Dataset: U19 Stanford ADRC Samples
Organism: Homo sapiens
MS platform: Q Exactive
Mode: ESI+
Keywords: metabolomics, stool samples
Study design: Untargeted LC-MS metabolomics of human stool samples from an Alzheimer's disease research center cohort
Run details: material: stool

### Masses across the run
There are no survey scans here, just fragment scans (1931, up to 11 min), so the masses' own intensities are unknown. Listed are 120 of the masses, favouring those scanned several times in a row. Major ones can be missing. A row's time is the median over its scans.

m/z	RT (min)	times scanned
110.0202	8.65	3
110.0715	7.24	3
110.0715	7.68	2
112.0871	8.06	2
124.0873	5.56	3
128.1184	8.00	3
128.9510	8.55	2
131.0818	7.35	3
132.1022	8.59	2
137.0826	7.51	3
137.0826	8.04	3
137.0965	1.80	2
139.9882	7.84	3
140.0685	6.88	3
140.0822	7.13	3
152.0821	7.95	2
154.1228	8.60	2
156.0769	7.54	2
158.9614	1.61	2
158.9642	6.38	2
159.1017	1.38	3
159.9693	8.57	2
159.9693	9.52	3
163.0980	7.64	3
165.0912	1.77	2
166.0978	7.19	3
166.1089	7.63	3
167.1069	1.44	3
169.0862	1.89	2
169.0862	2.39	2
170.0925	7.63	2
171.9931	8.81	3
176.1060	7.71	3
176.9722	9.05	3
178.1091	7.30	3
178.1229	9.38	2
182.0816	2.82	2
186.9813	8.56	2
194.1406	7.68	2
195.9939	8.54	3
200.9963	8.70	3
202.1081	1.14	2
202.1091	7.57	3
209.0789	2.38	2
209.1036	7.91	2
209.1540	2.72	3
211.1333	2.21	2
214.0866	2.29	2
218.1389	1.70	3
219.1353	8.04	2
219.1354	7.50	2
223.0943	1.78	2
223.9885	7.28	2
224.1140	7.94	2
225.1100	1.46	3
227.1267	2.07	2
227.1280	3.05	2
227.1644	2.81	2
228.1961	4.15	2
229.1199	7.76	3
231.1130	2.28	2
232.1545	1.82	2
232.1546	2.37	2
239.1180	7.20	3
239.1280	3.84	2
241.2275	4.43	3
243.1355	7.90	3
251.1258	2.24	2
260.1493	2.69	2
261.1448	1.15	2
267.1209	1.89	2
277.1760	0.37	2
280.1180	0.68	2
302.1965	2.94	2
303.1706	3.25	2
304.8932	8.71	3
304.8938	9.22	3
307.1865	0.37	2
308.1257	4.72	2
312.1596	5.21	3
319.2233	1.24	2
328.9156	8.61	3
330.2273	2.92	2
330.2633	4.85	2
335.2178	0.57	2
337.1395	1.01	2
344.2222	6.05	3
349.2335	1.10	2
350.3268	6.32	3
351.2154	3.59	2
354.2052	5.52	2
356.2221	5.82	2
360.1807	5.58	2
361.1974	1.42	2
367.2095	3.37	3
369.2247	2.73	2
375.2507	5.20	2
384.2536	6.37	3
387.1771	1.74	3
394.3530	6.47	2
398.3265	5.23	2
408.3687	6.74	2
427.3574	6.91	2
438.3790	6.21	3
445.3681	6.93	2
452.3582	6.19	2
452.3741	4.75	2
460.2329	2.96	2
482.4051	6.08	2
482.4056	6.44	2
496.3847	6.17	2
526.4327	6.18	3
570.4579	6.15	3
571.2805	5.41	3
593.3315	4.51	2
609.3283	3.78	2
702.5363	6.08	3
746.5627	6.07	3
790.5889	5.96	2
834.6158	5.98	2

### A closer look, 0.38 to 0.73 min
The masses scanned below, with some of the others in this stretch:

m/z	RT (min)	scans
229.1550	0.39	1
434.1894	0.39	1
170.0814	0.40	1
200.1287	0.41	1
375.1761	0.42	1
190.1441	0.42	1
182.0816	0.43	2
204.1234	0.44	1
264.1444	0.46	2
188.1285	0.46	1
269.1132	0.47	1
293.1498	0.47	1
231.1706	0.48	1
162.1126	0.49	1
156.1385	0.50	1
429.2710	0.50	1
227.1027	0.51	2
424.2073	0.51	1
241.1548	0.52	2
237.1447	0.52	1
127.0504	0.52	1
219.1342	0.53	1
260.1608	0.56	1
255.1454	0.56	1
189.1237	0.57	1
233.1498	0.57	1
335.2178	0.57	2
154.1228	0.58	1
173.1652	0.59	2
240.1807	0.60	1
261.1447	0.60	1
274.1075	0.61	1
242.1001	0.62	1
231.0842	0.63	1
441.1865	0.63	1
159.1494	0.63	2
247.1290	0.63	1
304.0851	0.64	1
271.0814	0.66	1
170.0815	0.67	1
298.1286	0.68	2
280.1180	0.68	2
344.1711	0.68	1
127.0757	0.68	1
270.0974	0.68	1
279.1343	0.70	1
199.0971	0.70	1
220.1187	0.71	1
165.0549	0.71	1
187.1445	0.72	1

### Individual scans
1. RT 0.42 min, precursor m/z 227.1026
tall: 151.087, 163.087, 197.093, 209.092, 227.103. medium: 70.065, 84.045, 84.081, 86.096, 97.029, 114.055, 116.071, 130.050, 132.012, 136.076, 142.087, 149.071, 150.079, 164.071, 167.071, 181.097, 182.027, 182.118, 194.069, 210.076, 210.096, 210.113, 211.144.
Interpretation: Likely formula C10H14N2O4 ([M+H]+, ion C10H15N2O4+).
Assigned peaks:
  70.065 C4H8N+
  84.045 C4H6NO+
  84.081 C5H10N+
  86.096 C5H12N+
  97.029 C5H5O2+
  114.055 C5H8NO2+
  116.071 C5H10NO2+
  130.050 C5H8NO3+ (loss of C5H7NO)
  136.076 C8H10NO+ (loss of C2H5NO3)
  142.087 C7H12NO2+ (loss of C3H3NO2)
  149.071 C8H9N2O+ (loss of C2H6O3)
  150.079 C8H10N2O+•
  151.087 C8H11N2O+ (loss of C2H4O3)
  163.087 C9H11N2O+ (loss of CH2O2 + H2O)
  164.071 C9H10NO2+ (loss of CH5NO2)
  167.071 C9H11O3+ (loss of CH4N2O)
  181.097 C9H13N2O2+ (loss of CH2O2)
  194.069 C9H10N2O3+•
  197.093 C9H13N2O3+ (loss of CH2O)
  209.092 C10H13N2O3+ (loss of H2O)
  210.076 C10H12NO4+ (loss of NH3)
  227.103 precursor
Structure candidates for C10H14N2O4 [M+H]+, most likely first:
  O=C(O)CCC1=NCC(CCC(=O)O)=NC1 (8%)
  Cyclo(Pro-Glu), O=C(O)CCC1NC(=O)C2CCCN2C1=O (5%)
  other (87%)

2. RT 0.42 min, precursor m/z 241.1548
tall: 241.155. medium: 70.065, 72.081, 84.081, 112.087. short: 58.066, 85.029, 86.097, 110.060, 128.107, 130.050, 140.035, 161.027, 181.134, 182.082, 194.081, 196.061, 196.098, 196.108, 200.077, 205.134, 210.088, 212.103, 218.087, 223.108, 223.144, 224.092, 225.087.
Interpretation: Composition C12H21N2O3+; not identified further.
Assigned peaks:
  58.066 C3H8N+
  70.065 C4H8N+
  72.081 C4H10N+
  84.081 C5H10N+
  85.029 C4H5O2+
  86.097 C5H12N+
  110.060 C6H8NO+
  128.107 C7H14NO+
  130.050 C5H8NO3+
  140.035 C6H6NO3+
  181.134 C10H17N2O+ (loss of C2H4O2)
  182.082 C9H12NO3+ (loss of C3H9N)
  196.098 C10H14NO3+ (loss of C2H7N)
  205.134 C12H17N2O+ (loss of 2 H2O)
  223.144 C12H19N2O2+ (loss of H2O)
  241.155 precursor

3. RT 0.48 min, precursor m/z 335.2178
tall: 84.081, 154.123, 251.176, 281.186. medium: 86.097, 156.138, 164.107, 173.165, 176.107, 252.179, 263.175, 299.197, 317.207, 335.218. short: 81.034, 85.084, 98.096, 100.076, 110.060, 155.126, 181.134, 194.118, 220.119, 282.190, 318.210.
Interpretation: Likely formula C15H30N2O6 ([M+H]+, ion C15H31N2O6+).
Assigned peaks:
  84.081 C5H10N+
  86.097 C5H12N+
  154.123 C9H16NO+
  156.138 C9H18NO+
  164.107 C10H14NO+
  173.165 C9H21N2O+
  176.107 C11H14NO+
  251.176 C14H23N2O2+
  263.175 C15H23N2O2+
  281.186 C15H25N2O3+ (loss of 3 H2O)
  299.197 C15H27N2O4+ (loss of 2 H2O)
  317.207 C15H29N2O5+ (loss of H2O)
  335.218 precursor
Structure candidates for C15H30N2O6 [M+H]+, most likely first:
  CCCC(=O)NCCCCCNCC(=O)C(O)C(O)C(O)CO (in silico) (11%)
  other (89%)

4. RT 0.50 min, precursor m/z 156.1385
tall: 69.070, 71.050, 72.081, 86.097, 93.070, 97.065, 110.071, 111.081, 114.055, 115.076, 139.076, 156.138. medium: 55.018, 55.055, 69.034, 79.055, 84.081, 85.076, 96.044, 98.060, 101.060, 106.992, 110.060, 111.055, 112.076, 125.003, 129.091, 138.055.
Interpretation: Likely formula C9H17NO ([M+H]+, ion C9H18NO+).
Assigned peaks:
  55.018 C3H3O+
  55.055 C4H7+
  69.034 C4H5O+ (loss of C5H13N)
  69.070 C5H9+ (loss of C4H9NO)
  71.050 C4H7O+ (loss of C5H11N)
  72.081 C4H10N+ (loss of C5H8O)
  79.055 C6H7+
  84.081 C5H10N+ (loss of C4H8O)
  86.097 C5H12N+ (loss of C4H6O)
  93.070 C7H9+
  97.065 C6H9O+ (loss of C3H9N)
  98.060 C5H8NO+ (loss of C4H10)
  111.081 C7H11O+ (loss of C2H7N)
  112.076 C6H10NO+ (loss of C3H8)
  156.138 precursor

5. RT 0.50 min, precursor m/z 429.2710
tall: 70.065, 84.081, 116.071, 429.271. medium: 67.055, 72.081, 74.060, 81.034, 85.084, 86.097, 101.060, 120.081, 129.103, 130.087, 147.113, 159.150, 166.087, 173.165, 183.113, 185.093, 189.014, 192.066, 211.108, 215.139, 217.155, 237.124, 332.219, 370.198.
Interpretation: Tentatively Valylproline, CC(C)C(N)C(=O)N1CCCC1C(=O)O or a related isomer (C10H18N2O3, [2M+H]+). Likely class: Carboxylic acids and derivatives. This ion alone may not settle the call.
Assigned peaks:
  67.055 C5H7+
  70.065 C4H8N+
  72.081 C4H10N+
  74.060 C3H8NO+
  81.034 C5H5O+
  84.081 C5H10N+
  86.097 C5H12N+
  101.060 C5H9O2+
  116.071 C5H10NO2+
  120.081 C8H10N+
  129.103 C6H13N2O+
  130.087 C6H12NO2+
  147.113 C6H15N2O2+
  159.150 C8H19N2O+
  166.087 C9H12NO2+
  173.165 C9H21N2O+
  183.113 C9H15N2O2+
  185.093 C8H13N2O3+
  189.014 C5H5N2O6+
  192.066 C10H10NO3+
  211.108 C10H15N2O3+
  215.139 C10H19N2O3+
  217.155 C10H21N2O3+
  237.124 C12H17N2O3+
  332.219 C15H30N3O5+ (loss of C5H7NO)
  370.198 C17H28N3O6+ (loss of C3H9N)
  429.271 precursor

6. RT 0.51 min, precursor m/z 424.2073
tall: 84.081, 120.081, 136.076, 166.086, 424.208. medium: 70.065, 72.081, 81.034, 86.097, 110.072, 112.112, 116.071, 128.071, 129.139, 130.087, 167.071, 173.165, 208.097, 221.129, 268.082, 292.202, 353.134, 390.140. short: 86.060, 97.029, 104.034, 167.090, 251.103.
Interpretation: Fragments with one fitting formula: 173.165 C9H21N2O+, 136.076 C8H10NO+, 130.087 C6H12NO2+, 129.139 C7H17N2+, 128.071 C6H10NO2+, 120.081 C8H10N+, 116.071 C5H10NO2+, 112.112 C7H14N+, 110.072 C5H8N3+, 86.097 C5H12N+, 84.081 C5H10N+, 81.034 C5H5O+, 72.081 C4H10N+, 70.065 C4H8N+.

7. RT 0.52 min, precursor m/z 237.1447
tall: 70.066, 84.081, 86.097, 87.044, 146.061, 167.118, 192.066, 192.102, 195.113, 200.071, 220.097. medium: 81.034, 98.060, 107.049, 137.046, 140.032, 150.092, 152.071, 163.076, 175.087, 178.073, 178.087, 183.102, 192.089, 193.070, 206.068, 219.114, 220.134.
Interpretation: Tentative composition C9H21N2O5+. This ion alone may not settle the call.

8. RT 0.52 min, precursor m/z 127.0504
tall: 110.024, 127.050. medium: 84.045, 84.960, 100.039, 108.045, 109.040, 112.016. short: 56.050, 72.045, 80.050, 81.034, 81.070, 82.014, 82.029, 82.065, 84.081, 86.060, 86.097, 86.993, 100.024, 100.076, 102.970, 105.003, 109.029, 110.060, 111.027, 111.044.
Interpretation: [M+H]+ of C5H6N2O2, probably Thymine, Cc1cnc(O)nc1O. Likely class: Diazines.
Assigned peaks:
  56.050 C3H6N+ (loss of C2HNO2)
  72.045 C3H6NO+ (loss of C2HNO)
  82.029 C4H4NO+ (loss of CH3NO)
  84.045 C4H6NO+ (loss of HNCO)
  100.039 C4H6NO2+ (loss of HCN)
  109.040 C5H5N2O+ (loss of H2O)
  110.024 C5H4NO2+ (loss of NH3)
  127.050 precursor
Structure candidates for C5H6N2O2 [M+H]+, most likely first:
  Thymine, Cc1cnc(O)nc1O (84%)
  other (16%)

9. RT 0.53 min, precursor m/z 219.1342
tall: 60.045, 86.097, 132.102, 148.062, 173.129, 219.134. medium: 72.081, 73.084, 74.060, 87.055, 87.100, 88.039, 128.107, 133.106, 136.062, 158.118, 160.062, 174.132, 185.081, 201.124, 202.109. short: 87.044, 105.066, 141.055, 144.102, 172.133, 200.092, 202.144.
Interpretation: C9H18N2O4, seen as [M+H]+. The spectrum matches Serylleucine, C(=O)(O)C(CC(C)C)NC(=O)C(N)CO (MSI level 2). Ambiguous: Ser-Ile (CCC(C)C(NC(=O)C(N)CO)C(=O)O) fits too. Compound class: Carboxylic acids and derivatives.
Assigned peaks:
  60.045 C2H6NO+
  72.081 C4H10N+
  74.060 C3H8NO+
  86.097 C5H12N+
  87.055 C3H7N2O+
  105.066 C3H9N2O2+
  128.107 C7H14NO+ (loss of C2H5NO3)
  132.102 C6H14NO2+ (loss of C3H5NO2)
  144.102 C7H14NO2+ (loss of C2H5NO2)
  173.129 C8H17N2O2+ (loss of CH2O2)
  201.124 C9H17N2O3+ (loss of H2O)
  219.134 precursor

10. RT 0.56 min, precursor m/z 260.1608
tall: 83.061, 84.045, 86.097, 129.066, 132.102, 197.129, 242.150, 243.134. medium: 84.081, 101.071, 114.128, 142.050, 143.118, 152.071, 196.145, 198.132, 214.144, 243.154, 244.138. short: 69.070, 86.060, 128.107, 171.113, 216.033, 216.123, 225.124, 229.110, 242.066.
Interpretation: Likely formula C11H21N3O4 ([M+H]+, ion C11H22N3O4+). Likely class: Carboxylic acids and derivatives.
Assigned peaks:
  83.061 C4H7N2+
  84.045 C4H6NO+
  84.081 C5H10N+
  86.097 C5H12N+
  101.071 C4H9N2O+
  114.128 C7H16N+
  129.066 C5H9N2O2+
  132.102 C6H14NO2+
  142.050 C6H8NO3+
  143.118 C7H15N2O+
  152.071 C8H10NO2+
  196.145 C10H18N3O+ (loss of CH2O2 + H2O)
  197.129 C10H17N2O2+ (loss of CH5NO2)
  242.150 C11H20N3O3+ (loss of H2O)
  243.134 C11H19N2O4+ (loss of NH3)
Structure candidates for C11H21N3O4 [M+H]+, most likely first:
  Gln-Ile, CCC(C)C(NC(=O)C(N)CCC(N)=O)C(=O)O (10%)
  Gln-Leu, CC(C)CC(NC(=O)C(N)CCC(N)=O)C(=O)O (6%)
  other (84%)

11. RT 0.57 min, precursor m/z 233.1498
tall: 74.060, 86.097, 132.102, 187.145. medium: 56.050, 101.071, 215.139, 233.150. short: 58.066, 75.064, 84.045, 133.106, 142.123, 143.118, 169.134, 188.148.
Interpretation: Likely formula C10H20N2O4 ([M+H]+, ion C10H21N2O4+). Likely class: Carboxylic acids and derivatives.
Assigned peaks:
  56.050 C3H6N+
  74.060 C3H8NO+
  86.097 C5H12N+
  101.071 C4H9N2O+
  132.102 C6H14NO2+
  187.145 C9H19N2O2+ (loss of CH2O2)
  215.139 C10H19N2O3+ (loss of H2O)
  233.150 precursor

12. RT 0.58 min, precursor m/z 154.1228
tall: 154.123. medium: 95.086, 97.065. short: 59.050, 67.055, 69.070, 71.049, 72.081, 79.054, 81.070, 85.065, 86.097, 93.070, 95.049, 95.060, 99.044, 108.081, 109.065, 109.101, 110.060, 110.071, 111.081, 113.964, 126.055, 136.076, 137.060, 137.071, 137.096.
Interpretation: Likely formula C9H15NO ([M+H]+, ion C9H16NO+).
Assigned peaks:
  59.050 C3H7O+ (loss of C6H9N)
  67.055 C5H7+ (loss of C4H9NO)
  69.070 C5H9+ (loss of C4H7NO)
  71.049 C4H7O+ (loss of C5H9N)
  72.081 C4H10N+ (loss of C5H6O)
  79.054 C6H7+ (loss of C3H9NO)
  81.070 C6H9+ (loss of C3H7NO)
  85.065 C5H9O+ (loss of C4H7N)
  86.097 C5H12N+ (loss of C4H4O)
  93.070 C7H9+ (loss of C2H7NO)
  95.049 C6H7O+ (loss of C3H9N)
  95.086 C7H11+ (loss of C2H5NO)
  97.065 C6H9O+ (loss of C3H7N)
  108.081 C7H10N+ (loss of C2H6O)
  109.065 C7H9O+ (loss of C2H7N)
  109.101 C8H13+ (loss of CH3NO)
  110.060 C6H8NO+ (loss of C3H8)
  111.081 C7H11O+ (loss of C2H5N)
  137.096 C9H13O+ (loss of NH3)
  154.123 precursor

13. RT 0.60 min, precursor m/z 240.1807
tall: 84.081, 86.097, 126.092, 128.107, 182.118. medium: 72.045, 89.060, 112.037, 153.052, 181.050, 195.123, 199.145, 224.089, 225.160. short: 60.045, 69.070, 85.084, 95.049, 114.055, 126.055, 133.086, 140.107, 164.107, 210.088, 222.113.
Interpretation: Composition C10H26NO5+; not identified further. Likely class: Organooxygen compounds. A better scan would help confirm this.
Assigned peaks:
  69.070 C5H9+
  89.060 C4H9O2+
  195.123 C8H19O5+ (loss of C2H7N)

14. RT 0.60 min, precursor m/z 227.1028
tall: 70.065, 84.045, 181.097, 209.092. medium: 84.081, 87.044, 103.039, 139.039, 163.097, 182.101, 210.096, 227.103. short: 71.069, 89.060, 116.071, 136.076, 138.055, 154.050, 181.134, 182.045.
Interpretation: Composition C10H15N2O4+; not identified further. Likely class: Carboxylic acids and derivatives.
Assigned peaks:
  70.065 C4H8N+
  84.045 C4H6NO+
  84.081 C5H10N+
  87.044 C4H7O2+
  103.039 C4H7O3+
  116.071 C5H10NO2+
  139.039 C7H7O3+ (loss of C3H8N2O)
  154.050 C7H8NO3+ (loss of C3H7NO)
  181.097 C9H13N2O2+ (loss of CH2O2)
  209.092 C10H13N2O3+ (loss of H2O)
  227.103 precursor

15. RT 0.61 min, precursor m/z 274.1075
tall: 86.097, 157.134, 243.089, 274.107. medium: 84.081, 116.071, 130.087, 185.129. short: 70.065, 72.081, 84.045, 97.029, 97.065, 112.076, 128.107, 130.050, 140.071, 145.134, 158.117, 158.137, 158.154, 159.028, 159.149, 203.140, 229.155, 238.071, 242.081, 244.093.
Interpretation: Precursor loses CH4O to 242.081. Fragments with one fitting formula: 157.134 C8H17N2O+, 145.134 C7H17N2O+, 140.071 C7H10NO2+, 130.050 C5H8NO3+, 116.071 C5H10NO2+, 112.076 C6H10NO+, 97.065 C6H9O+, 97.029 C5H5O2+, 86.097 C5H12N+, 84.081 C5H10N+, 84.045 C4H6NO+, 72.081 C4H10N+, 70.065 C4H8N+.

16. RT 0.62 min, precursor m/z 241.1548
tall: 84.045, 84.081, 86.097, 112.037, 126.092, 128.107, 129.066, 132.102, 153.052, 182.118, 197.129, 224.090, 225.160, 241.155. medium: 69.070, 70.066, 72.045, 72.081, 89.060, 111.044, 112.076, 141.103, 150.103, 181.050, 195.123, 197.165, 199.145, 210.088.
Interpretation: Composition C12H21N2O3+; not identified further.
Assigned peaks:
  69.070 C5H9+
  70.066 C4H8N+
  72.045 C3H6NO+
  72.081 C4H10N+
  84.045 C4H6NO+
  84.081 C5H10N+
  86.097 C5H12N+
  111.044 C6H7O2+
  112.076 C6H10NO+
  126.092 C7H12NO+
  128.107 C7H14NO+
  129.066 C5H9N2O2+
  132.102 C6H14NO2+
  141.103 C7H13N2O+
  182.118 C10H16NO2+ (loss of C2H5NO)
  197.129 C10H17N2O2+ (loss of C2H4O)
  197.165 C11H21N2O+ (loss of CO2)
  199.145 C10H19N2O2+ (loss of C2H2O)
  241.155 precursor

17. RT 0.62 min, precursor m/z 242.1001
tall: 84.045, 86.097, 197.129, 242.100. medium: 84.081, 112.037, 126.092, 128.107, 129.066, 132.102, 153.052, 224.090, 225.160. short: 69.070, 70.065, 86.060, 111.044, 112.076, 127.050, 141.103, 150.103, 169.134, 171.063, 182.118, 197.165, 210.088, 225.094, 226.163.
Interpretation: [M+Na]+ of C9H17NO5; best candidate, uncertain: pantothenic acid, CC(C)(CO)C(O)C(=O)NCCC(=O)O.
Assigned peaks:
  69.070 C5H9+
  70.065 C4H8N+
  84.045 C4H6NO+
  84.081 C5H10N+
  86.097 C5H12N+
  111.044 C6H7O2+
  112.037 C3H7NNaO2+
  112.076 C6H10NO+
  126.092 C7H12NO+
  128.107 C7H14NO+
  132.102 C6H14NO2+
  153.052 C6H10NaO3+ (loss of C3H7NO2)
  224.090 C9H15NNaO4+ (loss of H2O)
  242.100 precursor
Structure candidates for C9H17NO5 [M+Na]+, most likely first:
  pantothenic acid, CC(C)(CO)C(O)C(=O)NCCC(=O)O (59%)
  other (41%)

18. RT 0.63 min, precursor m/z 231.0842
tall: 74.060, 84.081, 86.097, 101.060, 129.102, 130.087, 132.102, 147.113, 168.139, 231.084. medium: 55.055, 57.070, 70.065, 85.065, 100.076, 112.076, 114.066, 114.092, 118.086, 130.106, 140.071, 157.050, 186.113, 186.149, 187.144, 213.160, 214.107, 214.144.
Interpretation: Fragments with one fitting formula: 157.050 C7H9O4+, 140.071 C7H10NO2+, 114.066 C4H8N3O+, 112.076 C6H10NO+, 101.060 C5H9O2+, 100.076 C5H10NO+, 85.065 C5H9O+, 84.081 C5H10N+, 74.060 C3H8NO+, 70.065 C4H8N+, 57.070 C4H9+, 55.055 C4H7+.

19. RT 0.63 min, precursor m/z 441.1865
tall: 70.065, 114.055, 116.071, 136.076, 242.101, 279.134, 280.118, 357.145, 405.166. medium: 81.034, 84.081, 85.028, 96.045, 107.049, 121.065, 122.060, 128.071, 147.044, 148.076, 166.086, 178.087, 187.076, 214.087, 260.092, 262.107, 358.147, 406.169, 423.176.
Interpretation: Likely formula C20H28N2O9 ([M+H]+, ion C20H29N2O9+).
Assigned peaks:
  70.065 C4H8N+
  81.034 C5H5O+
  84.081 C5H10N+
  85.028 C4H5O2+
  96.045 C5H6NO+
  107.049 C7H7O+
  114.055 C5H8NO2+
  116.071 C5H10NO2+
  121.065 C8H9O+
  122.060 C7H8NO+
  128.071 C6H10NO2+
  136.076 C8H10NO+
  147.044 C9H7O2+
  148.076 C9H10NO+
  166.086 C9H12NO2+
  178.087 C10H12NO2+
  187.076 C12H11O2+
  214.087 C13H12NO2+
  260.092 C14H14NO4+
  262.107 C14H16NO4+
  279.134 C14H19N2O4+
  280.118 C14H18NO5+
  357.145 C19H21N2O5+
  405.166 C20H25N2O7+ (loss of 2 H2O)
  423.176 C20H27N2O8+ (loss of H2O)
Structure candidates for C20H28N2O9 [M+H]+, most likely first:
  O=C(CNC(Cc1ccc(O)cc1)C(=O)N1CCCC1C(=O)O)C(O)C(O)C(O)CO (in silico) (9%)
  O=C(O)C1CCCN1C(=O)C(Cc1ccc(O)cc1)NCC1(O)OC(CO)C(O)C1O (in silico) (5%)
  other (86%)

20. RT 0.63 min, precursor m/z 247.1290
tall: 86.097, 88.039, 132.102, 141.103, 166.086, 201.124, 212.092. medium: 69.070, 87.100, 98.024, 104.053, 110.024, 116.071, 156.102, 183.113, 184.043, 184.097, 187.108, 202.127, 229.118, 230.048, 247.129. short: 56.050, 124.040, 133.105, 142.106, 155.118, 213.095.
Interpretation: [M+H]+, C10H18N2O5, CC(C)CC(NC(=O)C(N)CC(=O)O)C(=O)O, aspartylleucine [level 2] No standard was run, so an isomer is possible.
Assigned peaks:
  56.050 C3H6N+
  69.070 C5H9+
  86.097 C5H12N+
  88.039 C3H6NO2+
  98.024 C4H4NO2+
  110.024 C5H4NO2+
  116.071 C5H10NO2+
  124.040 C6H6NO2+
  132.102 C6H14NO2+
  141.103 C7H13N2O+
  155.118 C8H15N2O+ (loss of C2H4O4)
  156.102 C8H14NO2+ (loss of C2H5NO3)
  166.086 C9H12NO2+
  183.113 C9H15N2O2+ (loss of CH2O2 + H2O)
  184.097 C9H14NO3+ (loss of CH5NO2)
  187.108 C8H15N2O3+ (loss of C2H4O2)
  201.124 C9H17N2O3+ (loss of CH2O2)
  212.092 C10H14NO4+ (loss of H2O + NH3)
  229.118 C10H17N2O4+ (loss of H2O)
  247.129 precursor

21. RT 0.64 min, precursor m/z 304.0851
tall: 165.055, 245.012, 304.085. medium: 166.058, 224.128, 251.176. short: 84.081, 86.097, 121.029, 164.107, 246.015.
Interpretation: Likely formula C12H18NO6S ([M]+, ion C12H18NO6S+).
Assigned peaks:
  86.097 C5H12N+
  121.029 C7H5O2+
  165.055 C9H9O3+
  224.128 C12H18NO3+ (loss of SO3)
  245.012 C9H9O6S+ (loss of C3H9N)
  304.085 precursor
Structure candidates for C12H18NO6S [M]+, most likely first:
  C[N+](C)(C)CCOC(=O)c1ccc(OS(=O)(=O)O)cc1 (in silico) (7%)
  C[N+](C)(C)CCOC(=O)c1cccc(OS(=O)(=O)O)c1 (in silico) (5%)
  other (88%)

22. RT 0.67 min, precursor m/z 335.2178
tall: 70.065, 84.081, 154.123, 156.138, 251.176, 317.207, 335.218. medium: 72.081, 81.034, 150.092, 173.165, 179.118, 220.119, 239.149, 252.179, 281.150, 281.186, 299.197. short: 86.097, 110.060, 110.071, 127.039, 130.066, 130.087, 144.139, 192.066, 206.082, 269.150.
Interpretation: Likely formula C15H30N2O6 ([M+H]+, ion C15H31N2O6+).
Assigned peaks:
  70.065 C4H8N+
  72.081 C4H10N+
  81.034 C5H5O+
  84.081 C5H10N+
  86.097 C5H12N+
  110.060 C6H8NO+
  130.087 C6H12NO2+
  144.139 C8H18NO+
  150.092 C9H12NO+
  154.123 C9H16NO+
  156.138 C9H18NO+
  173.165 C9H21N2O+
  179.118 C10H15N2O+
  220.119 C9H18NO5+
  239.149 C10H23O6+ (loss of C5H8N2)
  251.176 C14H23N2O2+
  269.150 C13H21N2O4+
  281.186 C15H25N2O3+ (loss of 3 H2O)
  299.197 C15H27N2O4+ (loss of 2 H2O)
  317.207 C15H29N2O5+ (loss of H2O)
  335.218 precursor

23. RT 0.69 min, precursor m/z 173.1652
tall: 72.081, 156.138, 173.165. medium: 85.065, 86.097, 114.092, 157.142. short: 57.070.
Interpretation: Likely formula C9H20N2O ([M+H]+, ion C9H21N2O+). Likely class: Carboximidic acids and derivatives.
Assigned peaks:
  57.070 C4H9+
  72.081 C4H10N+
  85.065 C5H9O+ (loss of C4H12N2)
  86.097 C5H12N+ (loss of C4H9NO)
  114.092 C6H12NO+ (loss of C3H9N)
  156.138 C9H18NO+ (loss of NH3)
  173.165 precursor

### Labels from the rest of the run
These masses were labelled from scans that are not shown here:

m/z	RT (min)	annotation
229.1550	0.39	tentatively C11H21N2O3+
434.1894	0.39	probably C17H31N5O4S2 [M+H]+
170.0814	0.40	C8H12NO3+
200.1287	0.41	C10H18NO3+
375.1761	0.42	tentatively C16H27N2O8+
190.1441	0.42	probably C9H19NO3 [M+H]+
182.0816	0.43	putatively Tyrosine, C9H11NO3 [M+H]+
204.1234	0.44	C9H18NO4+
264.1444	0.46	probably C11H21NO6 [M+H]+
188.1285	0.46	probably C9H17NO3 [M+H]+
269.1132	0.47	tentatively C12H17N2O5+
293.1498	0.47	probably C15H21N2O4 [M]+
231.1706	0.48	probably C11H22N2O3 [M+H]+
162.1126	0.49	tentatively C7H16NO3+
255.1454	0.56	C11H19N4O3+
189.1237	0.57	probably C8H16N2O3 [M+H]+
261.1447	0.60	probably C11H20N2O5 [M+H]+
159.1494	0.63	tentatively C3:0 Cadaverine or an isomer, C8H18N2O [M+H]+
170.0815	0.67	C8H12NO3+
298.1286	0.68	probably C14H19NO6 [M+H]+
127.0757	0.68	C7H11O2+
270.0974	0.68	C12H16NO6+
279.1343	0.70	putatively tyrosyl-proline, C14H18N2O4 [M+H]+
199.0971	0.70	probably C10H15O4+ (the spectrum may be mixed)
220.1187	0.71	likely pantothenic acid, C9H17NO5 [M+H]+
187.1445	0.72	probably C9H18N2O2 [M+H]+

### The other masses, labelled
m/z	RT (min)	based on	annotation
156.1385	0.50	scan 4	probably C9H17NO [M+H]+
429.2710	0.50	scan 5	tentatively Valylproline or an isomer, C10H18N2O3 [2M+H]+
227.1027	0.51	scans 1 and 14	probably C10H14N2O4 [M+H]+
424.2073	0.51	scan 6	unlabelled
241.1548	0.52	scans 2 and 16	C12H21N2O3+
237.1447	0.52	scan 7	tentatively C9H21N2O5+
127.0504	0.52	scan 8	likely Thymine, C5H6N2O2 [M+H]+
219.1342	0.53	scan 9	putatively Serylleucine or an isomer, C9H18N2O4 [M+H]+
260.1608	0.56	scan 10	probably C11H21N3O4 [M+H]+
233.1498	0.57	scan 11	probably C10H20N2O4 [M+H]+
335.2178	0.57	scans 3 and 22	probably C15H30N2O6 [M+H]+
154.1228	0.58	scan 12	probably C9H15NO [M+H]+
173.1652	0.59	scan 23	probably C9H20N2O [M+H]+
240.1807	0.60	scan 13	probably C10H26NO5+
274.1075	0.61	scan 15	unlabelled
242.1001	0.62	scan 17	tentatively pantothenic acid, C9H17NO5 [M+Na]+
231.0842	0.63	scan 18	unlabelled
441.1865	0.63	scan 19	probably C20H28N2O9 [M+H]+
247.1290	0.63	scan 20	putatively aspartylleucine or an isomer, C10H18N2O5 [M+H]+
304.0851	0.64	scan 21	probably C12H18NO6S [M]+
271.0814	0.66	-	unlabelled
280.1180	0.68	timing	probably [M+H-H2O]+ of the molecule that gives 298.1286 (C14H19NO6)
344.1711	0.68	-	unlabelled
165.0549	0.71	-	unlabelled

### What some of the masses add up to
- At 0.68 min, 2 masses probably come from one molecule, C14H19NO6: 298.1286 [M+H]+ and 280.1180 [M+H-H2O]+.